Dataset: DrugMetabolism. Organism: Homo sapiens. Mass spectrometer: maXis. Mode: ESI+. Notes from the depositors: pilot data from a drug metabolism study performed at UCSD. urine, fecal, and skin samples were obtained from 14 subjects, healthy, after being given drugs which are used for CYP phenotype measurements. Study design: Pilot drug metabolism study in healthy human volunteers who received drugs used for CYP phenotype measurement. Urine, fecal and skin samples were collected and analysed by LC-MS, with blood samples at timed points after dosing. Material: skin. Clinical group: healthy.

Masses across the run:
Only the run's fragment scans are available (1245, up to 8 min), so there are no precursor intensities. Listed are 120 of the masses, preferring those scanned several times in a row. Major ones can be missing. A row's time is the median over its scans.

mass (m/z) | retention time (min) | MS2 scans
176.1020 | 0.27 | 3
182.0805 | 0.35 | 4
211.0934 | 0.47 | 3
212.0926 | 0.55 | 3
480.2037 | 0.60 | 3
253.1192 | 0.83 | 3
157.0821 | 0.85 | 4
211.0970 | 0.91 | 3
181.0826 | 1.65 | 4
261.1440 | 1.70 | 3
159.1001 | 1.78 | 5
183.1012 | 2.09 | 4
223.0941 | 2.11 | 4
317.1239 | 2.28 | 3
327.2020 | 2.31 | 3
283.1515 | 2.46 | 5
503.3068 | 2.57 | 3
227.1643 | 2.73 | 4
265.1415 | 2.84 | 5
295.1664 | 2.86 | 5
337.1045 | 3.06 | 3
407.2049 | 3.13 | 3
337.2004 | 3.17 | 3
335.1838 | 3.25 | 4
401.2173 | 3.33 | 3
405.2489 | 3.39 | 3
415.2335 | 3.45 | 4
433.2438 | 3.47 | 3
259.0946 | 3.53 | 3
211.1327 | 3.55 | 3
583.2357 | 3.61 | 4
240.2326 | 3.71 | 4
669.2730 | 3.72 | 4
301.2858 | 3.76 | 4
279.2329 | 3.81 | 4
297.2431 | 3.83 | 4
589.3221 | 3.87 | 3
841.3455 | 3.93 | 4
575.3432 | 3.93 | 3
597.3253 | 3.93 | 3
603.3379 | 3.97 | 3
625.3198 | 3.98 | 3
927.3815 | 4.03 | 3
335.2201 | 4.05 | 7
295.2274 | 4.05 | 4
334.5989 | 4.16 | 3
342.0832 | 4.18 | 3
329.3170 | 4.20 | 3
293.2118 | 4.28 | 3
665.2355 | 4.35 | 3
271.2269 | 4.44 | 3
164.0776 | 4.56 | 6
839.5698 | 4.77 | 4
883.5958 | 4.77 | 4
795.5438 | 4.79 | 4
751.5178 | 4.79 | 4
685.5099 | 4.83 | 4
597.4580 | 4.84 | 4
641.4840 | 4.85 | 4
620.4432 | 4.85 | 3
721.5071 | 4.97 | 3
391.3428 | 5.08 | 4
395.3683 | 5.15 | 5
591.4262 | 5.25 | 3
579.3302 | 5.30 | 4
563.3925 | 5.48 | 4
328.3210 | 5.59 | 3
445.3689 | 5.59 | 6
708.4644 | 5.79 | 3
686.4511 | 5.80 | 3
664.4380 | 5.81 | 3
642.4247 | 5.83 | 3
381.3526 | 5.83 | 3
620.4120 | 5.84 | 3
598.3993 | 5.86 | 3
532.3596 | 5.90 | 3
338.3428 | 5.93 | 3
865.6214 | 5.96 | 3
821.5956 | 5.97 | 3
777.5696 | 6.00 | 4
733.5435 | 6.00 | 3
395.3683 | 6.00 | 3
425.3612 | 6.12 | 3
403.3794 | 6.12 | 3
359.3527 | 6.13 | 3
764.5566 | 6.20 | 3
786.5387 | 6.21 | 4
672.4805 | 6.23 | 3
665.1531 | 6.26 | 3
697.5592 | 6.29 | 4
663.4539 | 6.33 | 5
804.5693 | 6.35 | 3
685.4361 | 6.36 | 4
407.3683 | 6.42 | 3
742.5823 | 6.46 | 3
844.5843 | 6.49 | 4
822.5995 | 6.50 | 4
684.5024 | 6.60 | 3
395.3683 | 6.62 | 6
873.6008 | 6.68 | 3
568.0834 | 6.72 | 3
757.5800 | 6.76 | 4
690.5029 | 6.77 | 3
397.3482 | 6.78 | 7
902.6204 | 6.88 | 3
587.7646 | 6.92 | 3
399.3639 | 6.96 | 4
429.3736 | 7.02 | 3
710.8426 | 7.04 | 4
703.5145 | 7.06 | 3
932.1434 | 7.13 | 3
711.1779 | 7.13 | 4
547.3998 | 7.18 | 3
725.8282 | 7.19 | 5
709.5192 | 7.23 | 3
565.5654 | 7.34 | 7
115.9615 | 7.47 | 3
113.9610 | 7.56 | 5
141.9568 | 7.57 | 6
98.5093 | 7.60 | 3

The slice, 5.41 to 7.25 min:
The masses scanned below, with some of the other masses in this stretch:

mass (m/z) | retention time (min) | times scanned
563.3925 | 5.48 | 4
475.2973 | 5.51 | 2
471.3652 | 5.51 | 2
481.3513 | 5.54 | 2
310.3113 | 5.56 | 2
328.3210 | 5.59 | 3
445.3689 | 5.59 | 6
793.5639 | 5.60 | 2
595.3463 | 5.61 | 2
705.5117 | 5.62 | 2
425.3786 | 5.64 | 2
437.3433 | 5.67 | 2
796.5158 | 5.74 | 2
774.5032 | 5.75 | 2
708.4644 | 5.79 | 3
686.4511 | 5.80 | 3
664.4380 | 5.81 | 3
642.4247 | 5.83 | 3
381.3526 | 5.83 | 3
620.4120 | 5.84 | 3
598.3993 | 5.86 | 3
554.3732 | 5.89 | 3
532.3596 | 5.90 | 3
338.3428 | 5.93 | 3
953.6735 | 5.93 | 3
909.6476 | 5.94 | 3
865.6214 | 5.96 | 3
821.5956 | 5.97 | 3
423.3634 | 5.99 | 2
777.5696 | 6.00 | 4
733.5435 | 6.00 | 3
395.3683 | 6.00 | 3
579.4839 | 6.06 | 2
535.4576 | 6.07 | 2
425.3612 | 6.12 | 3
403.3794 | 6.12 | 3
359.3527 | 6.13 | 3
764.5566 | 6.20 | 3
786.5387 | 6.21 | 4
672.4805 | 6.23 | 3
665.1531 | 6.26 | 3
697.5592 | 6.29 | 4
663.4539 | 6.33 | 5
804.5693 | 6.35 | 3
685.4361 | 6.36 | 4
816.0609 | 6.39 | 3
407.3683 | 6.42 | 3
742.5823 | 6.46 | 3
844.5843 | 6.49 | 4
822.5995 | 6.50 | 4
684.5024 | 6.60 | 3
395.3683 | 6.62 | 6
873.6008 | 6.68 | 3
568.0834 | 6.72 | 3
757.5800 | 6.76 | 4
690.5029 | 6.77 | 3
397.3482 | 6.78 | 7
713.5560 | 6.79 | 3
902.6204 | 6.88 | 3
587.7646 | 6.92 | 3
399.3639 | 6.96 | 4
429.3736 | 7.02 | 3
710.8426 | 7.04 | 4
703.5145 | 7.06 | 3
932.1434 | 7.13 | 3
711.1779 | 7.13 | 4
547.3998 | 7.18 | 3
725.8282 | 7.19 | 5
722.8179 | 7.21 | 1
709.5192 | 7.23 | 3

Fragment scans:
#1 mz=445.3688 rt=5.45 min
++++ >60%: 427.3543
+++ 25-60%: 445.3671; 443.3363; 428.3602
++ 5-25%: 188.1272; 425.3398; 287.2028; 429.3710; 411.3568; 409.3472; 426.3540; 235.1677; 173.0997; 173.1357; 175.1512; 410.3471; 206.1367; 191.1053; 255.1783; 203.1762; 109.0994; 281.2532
Ion formula probably C29H49O3+.

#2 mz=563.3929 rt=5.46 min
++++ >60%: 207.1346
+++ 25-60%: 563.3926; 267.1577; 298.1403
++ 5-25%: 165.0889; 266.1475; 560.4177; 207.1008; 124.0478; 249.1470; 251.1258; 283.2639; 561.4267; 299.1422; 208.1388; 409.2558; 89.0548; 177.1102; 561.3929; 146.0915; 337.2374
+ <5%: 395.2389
Candidate ion formulas, none certain: C33H55O7+ 0.39. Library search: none.

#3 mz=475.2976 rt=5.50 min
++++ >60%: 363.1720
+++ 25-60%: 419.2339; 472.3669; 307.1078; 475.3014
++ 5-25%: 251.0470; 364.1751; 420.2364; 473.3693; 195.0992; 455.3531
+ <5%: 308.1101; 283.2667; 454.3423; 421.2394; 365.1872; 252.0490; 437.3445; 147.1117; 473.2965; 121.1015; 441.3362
[M+H]+ of C28H43O4P; best candidate, uncertain: bis(2,4-ditert-butylphenyl) hydrogen phosphate, CC(C)(C)c1ccc(OP(=O)(O)Oc2ccc(C(C)(C)C)cc2C(C)(C)C)c(C(C)(C)C)c1. Estimated probability 0.58.
Peak assignments:
m/z 307.1078 C16H20O4P+
m/z 363.1720 C20H28O4P+
m/z 419.2339 C24H36O4P+ loss of C4H8
Possible structures for C28H43O4P [M+H]+ (probability):
bis(2,4-ditert-butylphenyl) hydrogen phosphate, CC(C)(C)c1ccc(OP(=O)(O)Oc2ccc(C(C)(C)C)cc2C(C)(C)C)c(C(C)(C)C)c1 0.58
bis(3,5-ditert-butylphenyl) hydrogen phosphate, CC(C)(C)c1cc(OP(=O)(O)Oc2cc(C(C)(C)C)cc(C(C)(C)C)c2)cc(C(C)(C)C)c1 0.04
none of these 0.38

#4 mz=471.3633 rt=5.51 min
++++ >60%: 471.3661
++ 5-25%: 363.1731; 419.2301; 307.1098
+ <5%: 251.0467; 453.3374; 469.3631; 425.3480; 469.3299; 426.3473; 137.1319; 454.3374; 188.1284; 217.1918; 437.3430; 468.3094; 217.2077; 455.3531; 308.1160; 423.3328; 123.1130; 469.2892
Composition C25H52NaO6+; not identified further. Another ion of the same compound would help confirm this.

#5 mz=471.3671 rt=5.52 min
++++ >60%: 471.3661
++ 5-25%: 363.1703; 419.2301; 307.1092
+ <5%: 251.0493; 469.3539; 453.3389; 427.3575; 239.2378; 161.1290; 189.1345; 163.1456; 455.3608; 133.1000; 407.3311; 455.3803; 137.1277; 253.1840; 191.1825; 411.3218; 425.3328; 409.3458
Composition C25H52NaO6+; not identified further. Another ion of the same compound would help confirm this.

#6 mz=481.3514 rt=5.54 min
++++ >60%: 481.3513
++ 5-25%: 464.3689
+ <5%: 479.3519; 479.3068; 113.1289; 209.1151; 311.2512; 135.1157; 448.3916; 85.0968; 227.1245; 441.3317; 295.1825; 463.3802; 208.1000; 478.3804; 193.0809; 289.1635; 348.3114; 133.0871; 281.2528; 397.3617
No formula scored well. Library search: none.

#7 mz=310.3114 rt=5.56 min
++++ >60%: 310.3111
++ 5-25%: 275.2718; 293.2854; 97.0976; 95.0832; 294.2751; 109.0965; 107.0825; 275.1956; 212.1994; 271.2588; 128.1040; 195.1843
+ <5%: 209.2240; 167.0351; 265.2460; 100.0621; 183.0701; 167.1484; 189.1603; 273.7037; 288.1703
Ion formula probably C20H40NO+.

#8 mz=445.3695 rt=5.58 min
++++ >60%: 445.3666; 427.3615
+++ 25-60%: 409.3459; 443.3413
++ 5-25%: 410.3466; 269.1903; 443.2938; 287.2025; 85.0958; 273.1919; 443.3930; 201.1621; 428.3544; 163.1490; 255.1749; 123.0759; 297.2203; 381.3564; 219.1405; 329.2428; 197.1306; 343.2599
Composition C29H49O3+; not identified further. A better scan would help confirm this.

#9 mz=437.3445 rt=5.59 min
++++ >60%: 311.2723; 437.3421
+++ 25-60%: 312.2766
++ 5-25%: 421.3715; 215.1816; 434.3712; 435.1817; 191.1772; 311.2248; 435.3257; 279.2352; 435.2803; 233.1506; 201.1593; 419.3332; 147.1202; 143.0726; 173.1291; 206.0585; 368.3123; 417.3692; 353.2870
Ion formula probably C30H45O2+. A better scan would help confirm this. Estimated probability 0.81.
Peak assignments:
m/z 191.1772 C14H23+
m/z 233.1506 C15H21O2+
m/z 311.2723 C23H35+
m/z 437.3421 C30H45O2+ precursor

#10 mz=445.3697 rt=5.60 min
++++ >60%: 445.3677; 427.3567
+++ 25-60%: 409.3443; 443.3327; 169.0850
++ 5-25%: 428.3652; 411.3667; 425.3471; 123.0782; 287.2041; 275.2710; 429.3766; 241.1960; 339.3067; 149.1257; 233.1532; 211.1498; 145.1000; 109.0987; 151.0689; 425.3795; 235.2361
Ion formula probably C29H49O3+. Estimated probability 0.55.
Peak assignments:
m/z 123.0782 C8H11O+
m/z 145.1000 C11H13+
m/z 169.0850 C9H13O3+
m/z 233.1532 C15H21O2+
m/z 241.1960 C18H25+
m/z 275.2710 C20H35+
m/z 409.3443 C29H45O+ loss of 2 H2O
m/z 427.3567 C29H47O2+ loss of H2O
m/z 445.3677 C29H49O3+ precursor

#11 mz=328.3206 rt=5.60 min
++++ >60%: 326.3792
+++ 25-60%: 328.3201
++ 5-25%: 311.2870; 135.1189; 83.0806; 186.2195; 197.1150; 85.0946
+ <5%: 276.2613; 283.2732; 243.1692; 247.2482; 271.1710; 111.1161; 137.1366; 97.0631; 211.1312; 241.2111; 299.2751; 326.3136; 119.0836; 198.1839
Ion formula probably C20H42NO2+. Much of the strong signal is not assigned to this ion.

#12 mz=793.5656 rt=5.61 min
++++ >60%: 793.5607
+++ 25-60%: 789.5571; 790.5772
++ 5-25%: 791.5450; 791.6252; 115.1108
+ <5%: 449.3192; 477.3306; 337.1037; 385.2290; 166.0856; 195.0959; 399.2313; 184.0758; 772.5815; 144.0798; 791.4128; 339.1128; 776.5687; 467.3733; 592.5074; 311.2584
Composition C40H82NaO13+; not identified further. Another ion of the same compound would help confirm this.

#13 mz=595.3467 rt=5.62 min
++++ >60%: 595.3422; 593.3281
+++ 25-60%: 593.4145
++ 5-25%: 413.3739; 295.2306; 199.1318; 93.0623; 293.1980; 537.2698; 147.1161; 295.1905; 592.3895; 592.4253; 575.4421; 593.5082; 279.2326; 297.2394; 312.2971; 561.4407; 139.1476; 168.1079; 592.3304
Ion formula probably C30H52NaO10+. Another ion of the same compound would help confirm this.

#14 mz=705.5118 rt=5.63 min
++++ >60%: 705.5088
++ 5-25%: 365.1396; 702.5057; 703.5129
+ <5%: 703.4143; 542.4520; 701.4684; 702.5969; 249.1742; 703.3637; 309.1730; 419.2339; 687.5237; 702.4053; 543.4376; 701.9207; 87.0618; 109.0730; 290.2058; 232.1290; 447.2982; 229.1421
Ion formula probably C36H74NaO11+. Another ion of the same compound would help confirm this.

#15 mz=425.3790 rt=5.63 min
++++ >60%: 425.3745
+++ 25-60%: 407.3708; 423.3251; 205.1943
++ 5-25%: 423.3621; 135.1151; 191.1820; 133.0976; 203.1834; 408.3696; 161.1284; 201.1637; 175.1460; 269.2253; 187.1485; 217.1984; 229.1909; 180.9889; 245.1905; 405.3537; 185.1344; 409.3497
Composition C30H49O+; not identified further.

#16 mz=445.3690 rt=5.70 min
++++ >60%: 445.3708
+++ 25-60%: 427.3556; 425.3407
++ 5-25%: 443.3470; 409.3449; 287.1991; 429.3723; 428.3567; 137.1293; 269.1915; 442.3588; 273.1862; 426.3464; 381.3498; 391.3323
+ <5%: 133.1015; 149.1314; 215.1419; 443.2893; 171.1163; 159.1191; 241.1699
Neutral losses: H2O to 427.3556, 2 H2O to 409.3449, 3 H2O to 391.3323, CH2O2 + H2O to 381.3498. Candidate ion formulas, none certain: C29H49O3+ 0.89. Under C29H49O3+: fragment formulas: 427.3556 C29H47O2+, 409.3449 C29H45O+, 391.3323 C29H43+, 381.3498 C28H45+, 287.1991 C19H27O2+, 273.1862 C18H25O2+, 215.1419 C15H19O+, 171.1163 C13H15+, 149.1314 C11H17+, 133.1015 C10H13+. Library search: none.

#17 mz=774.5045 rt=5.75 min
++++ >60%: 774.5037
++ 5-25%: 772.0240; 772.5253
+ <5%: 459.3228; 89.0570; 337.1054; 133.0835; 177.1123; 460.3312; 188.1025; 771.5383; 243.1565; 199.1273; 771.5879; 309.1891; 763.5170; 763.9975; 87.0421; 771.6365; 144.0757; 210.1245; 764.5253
Small ions: 87.0421 C4H7O2+. No formula scored well. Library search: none.

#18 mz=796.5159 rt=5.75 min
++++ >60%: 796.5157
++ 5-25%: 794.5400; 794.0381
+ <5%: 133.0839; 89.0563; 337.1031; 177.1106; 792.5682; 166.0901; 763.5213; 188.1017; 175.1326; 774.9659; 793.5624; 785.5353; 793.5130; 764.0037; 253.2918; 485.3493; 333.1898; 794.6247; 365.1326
Ion formula probably C45H76NNaO7P+. Another ion of the same compound would help confirm this.

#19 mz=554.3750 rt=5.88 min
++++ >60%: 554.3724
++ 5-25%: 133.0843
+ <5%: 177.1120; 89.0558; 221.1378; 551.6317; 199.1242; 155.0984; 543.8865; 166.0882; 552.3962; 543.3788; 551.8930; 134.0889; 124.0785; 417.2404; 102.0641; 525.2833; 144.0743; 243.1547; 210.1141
Small ions: 144.0743 C5H10N3O2+, 102.0641 C3H8N3O+. No formula scored well. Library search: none.

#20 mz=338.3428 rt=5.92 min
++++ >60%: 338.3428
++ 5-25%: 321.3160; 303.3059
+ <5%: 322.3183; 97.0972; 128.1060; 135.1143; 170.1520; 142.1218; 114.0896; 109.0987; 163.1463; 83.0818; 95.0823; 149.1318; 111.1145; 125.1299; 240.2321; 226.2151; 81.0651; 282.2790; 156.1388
Probably FA 22:1 amide, C22H43NO, as [M+H]+. Estimated probability 0.77.
Peak assignments:
m/z 111.1145 C8H15+
m/z 114.0896 C6H12NO+
m/z 128.1060 C7H14NO+
m/z 142.1218 C8H16NO+
m/z 149.1318 C11H17+
m/z 156.1388 C9H18NO+
m/z 163.1463 C12H19+
m/z 170.1520 C10H20NO+
m/z 226.2151 C14H28NO+
m/z 240.2321 C15H30NO+ loss of C7H14
m/z 282.2790 C18H36NO+ loss of C4H8
m/z 303.3059 C22H39+ loss of H2O + NH3
m/z 321.3160 C22H41O+ loss of NH3
m/z 338.3428 C22H44NO+ precursor

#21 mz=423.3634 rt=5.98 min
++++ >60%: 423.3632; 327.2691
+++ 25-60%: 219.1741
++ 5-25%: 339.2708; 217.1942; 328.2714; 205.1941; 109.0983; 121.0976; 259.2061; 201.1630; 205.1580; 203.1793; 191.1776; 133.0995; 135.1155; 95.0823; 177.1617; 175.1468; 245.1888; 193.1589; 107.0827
Likely formula C30H46O ([M+H]+, ion C30H47O+). Estimated probability 0.85.
Peak assignments:
m/z 133.0995 C10H13+
m/z 135.1155 C10H15+
m/z 175.1468 C13H19+
m/z 177.1617 C13H21+
m/z 191.1776 C14H23+
m/z 193.1589 C13H21O+
m/z 201.1630 C15H21+
m/z 203.1793 C15H23+
m/z 205.1580 C14H21O+
m/z 205.1941 C15H25+
m/z 217.1942 C16H25+
m/z 219.1741 C15H23O+
m/z 245.1888 C17H25O+
m/z 259.2061 C18H27O+
m/z 327.2691 C23H35O+ loss of C7H12
m/z 423.3632 C30H47O+ precursor

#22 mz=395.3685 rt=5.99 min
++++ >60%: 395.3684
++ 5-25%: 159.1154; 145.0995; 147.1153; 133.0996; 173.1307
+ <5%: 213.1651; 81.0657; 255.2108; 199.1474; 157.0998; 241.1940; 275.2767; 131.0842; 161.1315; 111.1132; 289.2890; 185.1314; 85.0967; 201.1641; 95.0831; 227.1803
Ion formula probably C29H47+. Estimated probability 0.88. Likely class: Steroids and steroid derivatives.
Peak assignments:
m/z 131.0842 C10H11+
m/z 133.0996 C10H13+
m/z 145.0995 C11H13+
m/z 147.1153 C11H15+
m/z 157.0998 C12H13+
m/z 159.1154 C12H15+
m/z 161.1315 C12H17+
m/z 173.1307 C13H17+
m/z 185.1314 C14H17+
m/z 199.1474 C15H19+
m/z 201.1641 C15H21+
m/z 227.1803 C17H23+
m/z 241.1940 C18H25+
m/z 255.2108 C19H27+
m/z 289.2890 C21H37+
m/z 395.3684 C29H47+ precursor
Possible structures (probability):
Ikshusterol, CCC(CCC(C)C1CCC2C3C(O)C=C4CC(O)CCC4(C)C3CCC12C)C(C)C as [M+H-2H2O]+ 0.19
Stigmast-4-ene-3,6-diol, CCC(CCC(C)C1CCC2C3CC(O)C4=CC(O)CCC4(C)C3CCC12C)C(C)C as [M+H-2H2O]+ 0.04
CCC(CCC(C)C1CCC2C3C=CC4=CC=CCC4(C)C3CCC12C)C(C)C as [M+H]+ 0.04
none of these 0.73

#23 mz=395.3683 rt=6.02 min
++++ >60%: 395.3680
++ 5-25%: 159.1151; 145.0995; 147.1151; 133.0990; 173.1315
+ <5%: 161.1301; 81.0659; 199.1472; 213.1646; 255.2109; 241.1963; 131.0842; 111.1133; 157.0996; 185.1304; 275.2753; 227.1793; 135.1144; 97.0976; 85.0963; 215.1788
Ion formula probably C29H47+. Estimated probability 0.88. Likely class: Steroids and steroid derivatives.
Peak assignments:
m/z 131.0842 C10H11+
m/z 133.0990 C10H13+
m/z 135.1144 C10H15+
m/z 145.0995 C11H13+
m/z 147.1151 C11H15+
m/z 157.0996 C12H13+
m/z 159.1151 C12H15+
m/z 161.1301 C12H17+
m/z 173.1315 C13H17+
m/z 185.1304 C14H17+
m/z 199.1472 C15H19+
m/z 213.1646 C16H21+
m/z 215.1788 C16H23+
m/z 227.1793 C17H23+
m/z 241.1963 C18H25+
m/z 255.2109 C19H27+
m/z 395.3680 C29H47+ precursor
Possible structures (probability):
Ikshusterol, CCC(CCC(C)C1CCC2C3C(O)C=C4CC(O)CCC4(C)C3CCC12C)C(C)C as [M+H-2H2O]+ 0.19
Stigmast-4-ene-3,6-diol, CCC(CCC(C)C1CCC2C3CC(O)C4=CC(O)CCC4(C)C3CCC12C)C(C)C as [M+H-2H2O]+ 0.04
CCC(CCC(C)C1CCC2C3C=CC4=CC=CCC4(C)C3CCC12C)C(C)C as [M+H]+ 0.04
none of these 0.73

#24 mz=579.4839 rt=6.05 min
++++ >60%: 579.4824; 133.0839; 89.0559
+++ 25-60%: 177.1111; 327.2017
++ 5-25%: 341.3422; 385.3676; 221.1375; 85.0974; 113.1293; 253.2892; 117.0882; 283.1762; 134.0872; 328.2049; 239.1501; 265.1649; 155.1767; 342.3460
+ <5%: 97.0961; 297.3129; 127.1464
[M+H]+ of C32H66O8; a weak lead is CCCCCCCCCCCCCCCCCCOCCOCCOCCOCCOCCOCCOCCO or something close to it. Estimated probability 0.51. Likely class: Organooxygen compounds.
Peak assignments:
m/z 127.1464 C9H19+
m/z 239.1501 C10H23O6+
m/z 253.2892 C18H37+
m/z 265.1649 C12H25O6+
m/z 283.1762 C12H27O7+
m/z 297.3129 C20H41O+
m/z 327.2017 C14H31O8+
m/z 341.3422 C22H45O2+
m/z 385.3676 C24H49O3+
m/z 579.4824 C32H67O8+ precursor
Possible structures for C32H66O8 [M+H]+ (probability):
CCCCCCCCCCCCCCCCCCOCCOCCOCCOCCOCCOCCOCCO 0.40
none of these 0.60

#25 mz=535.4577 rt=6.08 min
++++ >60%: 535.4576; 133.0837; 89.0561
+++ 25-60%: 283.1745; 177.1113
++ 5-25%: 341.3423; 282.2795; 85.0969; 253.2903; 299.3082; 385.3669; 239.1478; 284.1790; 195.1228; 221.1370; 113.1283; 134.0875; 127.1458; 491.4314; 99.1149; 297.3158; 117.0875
Likely formula C30H62O7 ([M+H]+, ion C30H63O7+). Estimated probability 0.73.
Peak assignments:
m/z 99.1149 C7H15+
m/z 127.1458 C9H19+
m/z 195.1228 C8H19O5+
m/z 239.1478 C10H23O6+
m/z 283.1745 C12H27O7+
m/z 297.3158 C20H41O+
m/z 341.3423 C22H45O2+
m/z 385.3669 C24H49O3+
m/z 491.4314 C28H59O6+ loss of C2H4O
m/z 535.4576 C30H63O7+ precursor
Possible structures for C30H62O7 [M+H]+ (probability):
CCCCCCCCCCCCCCCCCCOCCOCCOCCOCCOCCOCCO 0.43
none of these 0.57

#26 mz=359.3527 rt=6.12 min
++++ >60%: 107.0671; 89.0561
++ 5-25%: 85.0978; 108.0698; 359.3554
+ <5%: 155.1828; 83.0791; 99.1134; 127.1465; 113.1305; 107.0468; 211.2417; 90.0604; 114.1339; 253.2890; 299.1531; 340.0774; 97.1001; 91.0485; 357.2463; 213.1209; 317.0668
Composition C22H47O3+; not identified further. A better scan would help confirm this. Much of the strong signal is not assigned to this ion.

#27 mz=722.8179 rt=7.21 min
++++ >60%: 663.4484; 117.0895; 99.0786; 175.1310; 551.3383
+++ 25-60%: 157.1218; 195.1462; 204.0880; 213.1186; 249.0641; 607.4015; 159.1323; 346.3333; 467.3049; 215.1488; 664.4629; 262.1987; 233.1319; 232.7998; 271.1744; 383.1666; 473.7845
Ion formula probably C16H13BrKO21S2+. Much of the strong signal is not assigned to this ion.

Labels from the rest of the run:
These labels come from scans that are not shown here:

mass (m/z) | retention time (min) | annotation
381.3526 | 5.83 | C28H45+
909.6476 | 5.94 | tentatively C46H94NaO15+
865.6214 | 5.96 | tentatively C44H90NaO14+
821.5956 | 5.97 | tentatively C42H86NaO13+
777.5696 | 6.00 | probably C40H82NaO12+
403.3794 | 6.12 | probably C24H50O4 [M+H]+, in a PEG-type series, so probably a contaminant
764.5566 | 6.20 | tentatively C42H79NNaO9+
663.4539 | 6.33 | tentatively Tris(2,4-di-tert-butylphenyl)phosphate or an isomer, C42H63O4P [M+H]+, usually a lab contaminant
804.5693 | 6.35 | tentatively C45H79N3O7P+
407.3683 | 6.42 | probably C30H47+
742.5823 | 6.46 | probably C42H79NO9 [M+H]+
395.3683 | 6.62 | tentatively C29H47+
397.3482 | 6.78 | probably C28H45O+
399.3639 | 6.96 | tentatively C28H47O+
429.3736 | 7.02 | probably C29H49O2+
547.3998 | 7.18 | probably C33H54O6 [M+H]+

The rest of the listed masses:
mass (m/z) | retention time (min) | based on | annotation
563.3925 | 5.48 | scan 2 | no label
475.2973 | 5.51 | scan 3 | tentatively bis(2,4-ditert-butylphenyl) hydrogen phosphate, C28H43O4P [M+H]+, usually a lab contaminant
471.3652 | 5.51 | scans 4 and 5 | probably C25H52NaO6+
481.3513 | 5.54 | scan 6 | no label
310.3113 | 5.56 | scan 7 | tentatively C20H40NO+
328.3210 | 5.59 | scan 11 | tentatively C20H42NO2+ (the spectrum may be mixed)
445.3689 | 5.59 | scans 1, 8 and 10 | tentatively C29H49O3+
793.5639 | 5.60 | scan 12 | probably C40H82NaO13+
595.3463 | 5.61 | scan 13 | tentatively C30H52NaO10+
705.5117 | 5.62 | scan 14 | tentatively C36H74NaO11+
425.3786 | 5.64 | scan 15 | probably C30H49O+
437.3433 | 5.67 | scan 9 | tentatively C30H45O2+
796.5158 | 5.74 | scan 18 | tentatively C45H76NNaO7P+, in a PEG-type series, so probably a contaminant
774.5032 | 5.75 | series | probably an ethoxylated polymer, one of a series 44.026 Da apart in neutral mass
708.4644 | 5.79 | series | probably an ethoxylated polymer, one of a series 44.026 Da apart in neutral mass
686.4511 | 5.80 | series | probably an ethoxylated polymer, one of a series 44.026 Da apart in neutral mass
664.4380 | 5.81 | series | probably an ethoxylated polymer, one of a series 44.026 Da apart in neutral mass
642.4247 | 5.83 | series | probably an ethoxylated polymer, one of a series 44.026 Da apart in neutral mass
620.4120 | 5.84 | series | probably an ethoxylated polymer, one of a series 44.026 Da apart in neutral mass
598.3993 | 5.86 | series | probably an ethoxylated polymer, one of a series 44.026 Da apart in neutral mass
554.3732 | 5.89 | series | probably an ethoxylated polymer, one of a series 44.026 Da apart in neutral mass
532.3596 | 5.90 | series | probably an ethoxylated polymer, one of a series 44.026 Da apart in neutral mass
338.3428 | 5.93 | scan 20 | likely FA 22:1 amide, C22H43NO [M+H]+, usually a lab contaminant
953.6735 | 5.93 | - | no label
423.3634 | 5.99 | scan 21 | probably C30H46O [M+H]+
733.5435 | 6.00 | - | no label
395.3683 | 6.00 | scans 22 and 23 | tentatively C29H47+
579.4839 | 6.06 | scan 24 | tentatively CCCCCCCCCCCCCCCCCCOCCOCCOCCOCCOCCOCCOCCO or an isomer, C32H66O8 [M+H]+, usually a lab contaminant
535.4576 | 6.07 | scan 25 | probably C30H62O7 [M+H]+, in a PEG-type series, so probably a contaminant
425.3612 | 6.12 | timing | probably [M+Na]+ of the molecule that gives 403.3794 (C24H50O4), in a PEG-type series, so probably a contaminant
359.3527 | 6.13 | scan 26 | probably C22H47O3+ (the spectrum may be mixed), in a PEG-type series, so probably a contaminant
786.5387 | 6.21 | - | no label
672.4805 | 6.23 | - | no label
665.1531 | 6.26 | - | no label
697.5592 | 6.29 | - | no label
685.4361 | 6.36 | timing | probably [M+Na]+ of the molecule that gives 663.4539 (tentatively Tris(2,4-di-tert-butylphenyl)phosphate or an isomer), usually a lab contaminant
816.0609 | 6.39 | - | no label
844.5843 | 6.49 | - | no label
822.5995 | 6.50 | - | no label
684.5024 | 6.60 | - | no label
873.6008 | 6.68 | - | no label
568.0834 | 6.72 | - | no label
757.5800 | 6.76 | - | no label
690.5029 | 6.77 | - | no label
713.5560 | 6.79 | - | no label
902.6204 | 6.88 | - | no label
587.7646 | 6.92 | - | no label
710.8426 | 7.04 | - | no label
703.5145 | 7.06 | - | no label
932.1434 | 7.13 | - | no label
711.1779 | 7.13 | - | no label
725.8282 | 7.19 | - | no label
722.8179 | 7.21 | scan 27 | tentatively C16H13BrKO21S2+ (the spectrum may be mixed)
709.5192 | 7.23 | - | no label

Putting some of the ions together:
- At 6.12 min, 2 masses probably come from one molecule, C24H50O4, in a PEG-type series, so probably a contaminant: 403.3794 [M+H]+ and 425.3612 [M+Na]+.
- At 6.33 min, 2 masses probably come from one molecule, tentatively Tris(2,4-di-tert-butylphenyl)phosphate or an isomer (C42H63O4P), usually a lab contaminant: 663.4539 [M+H]+ and 685.4361 [M+Na]+.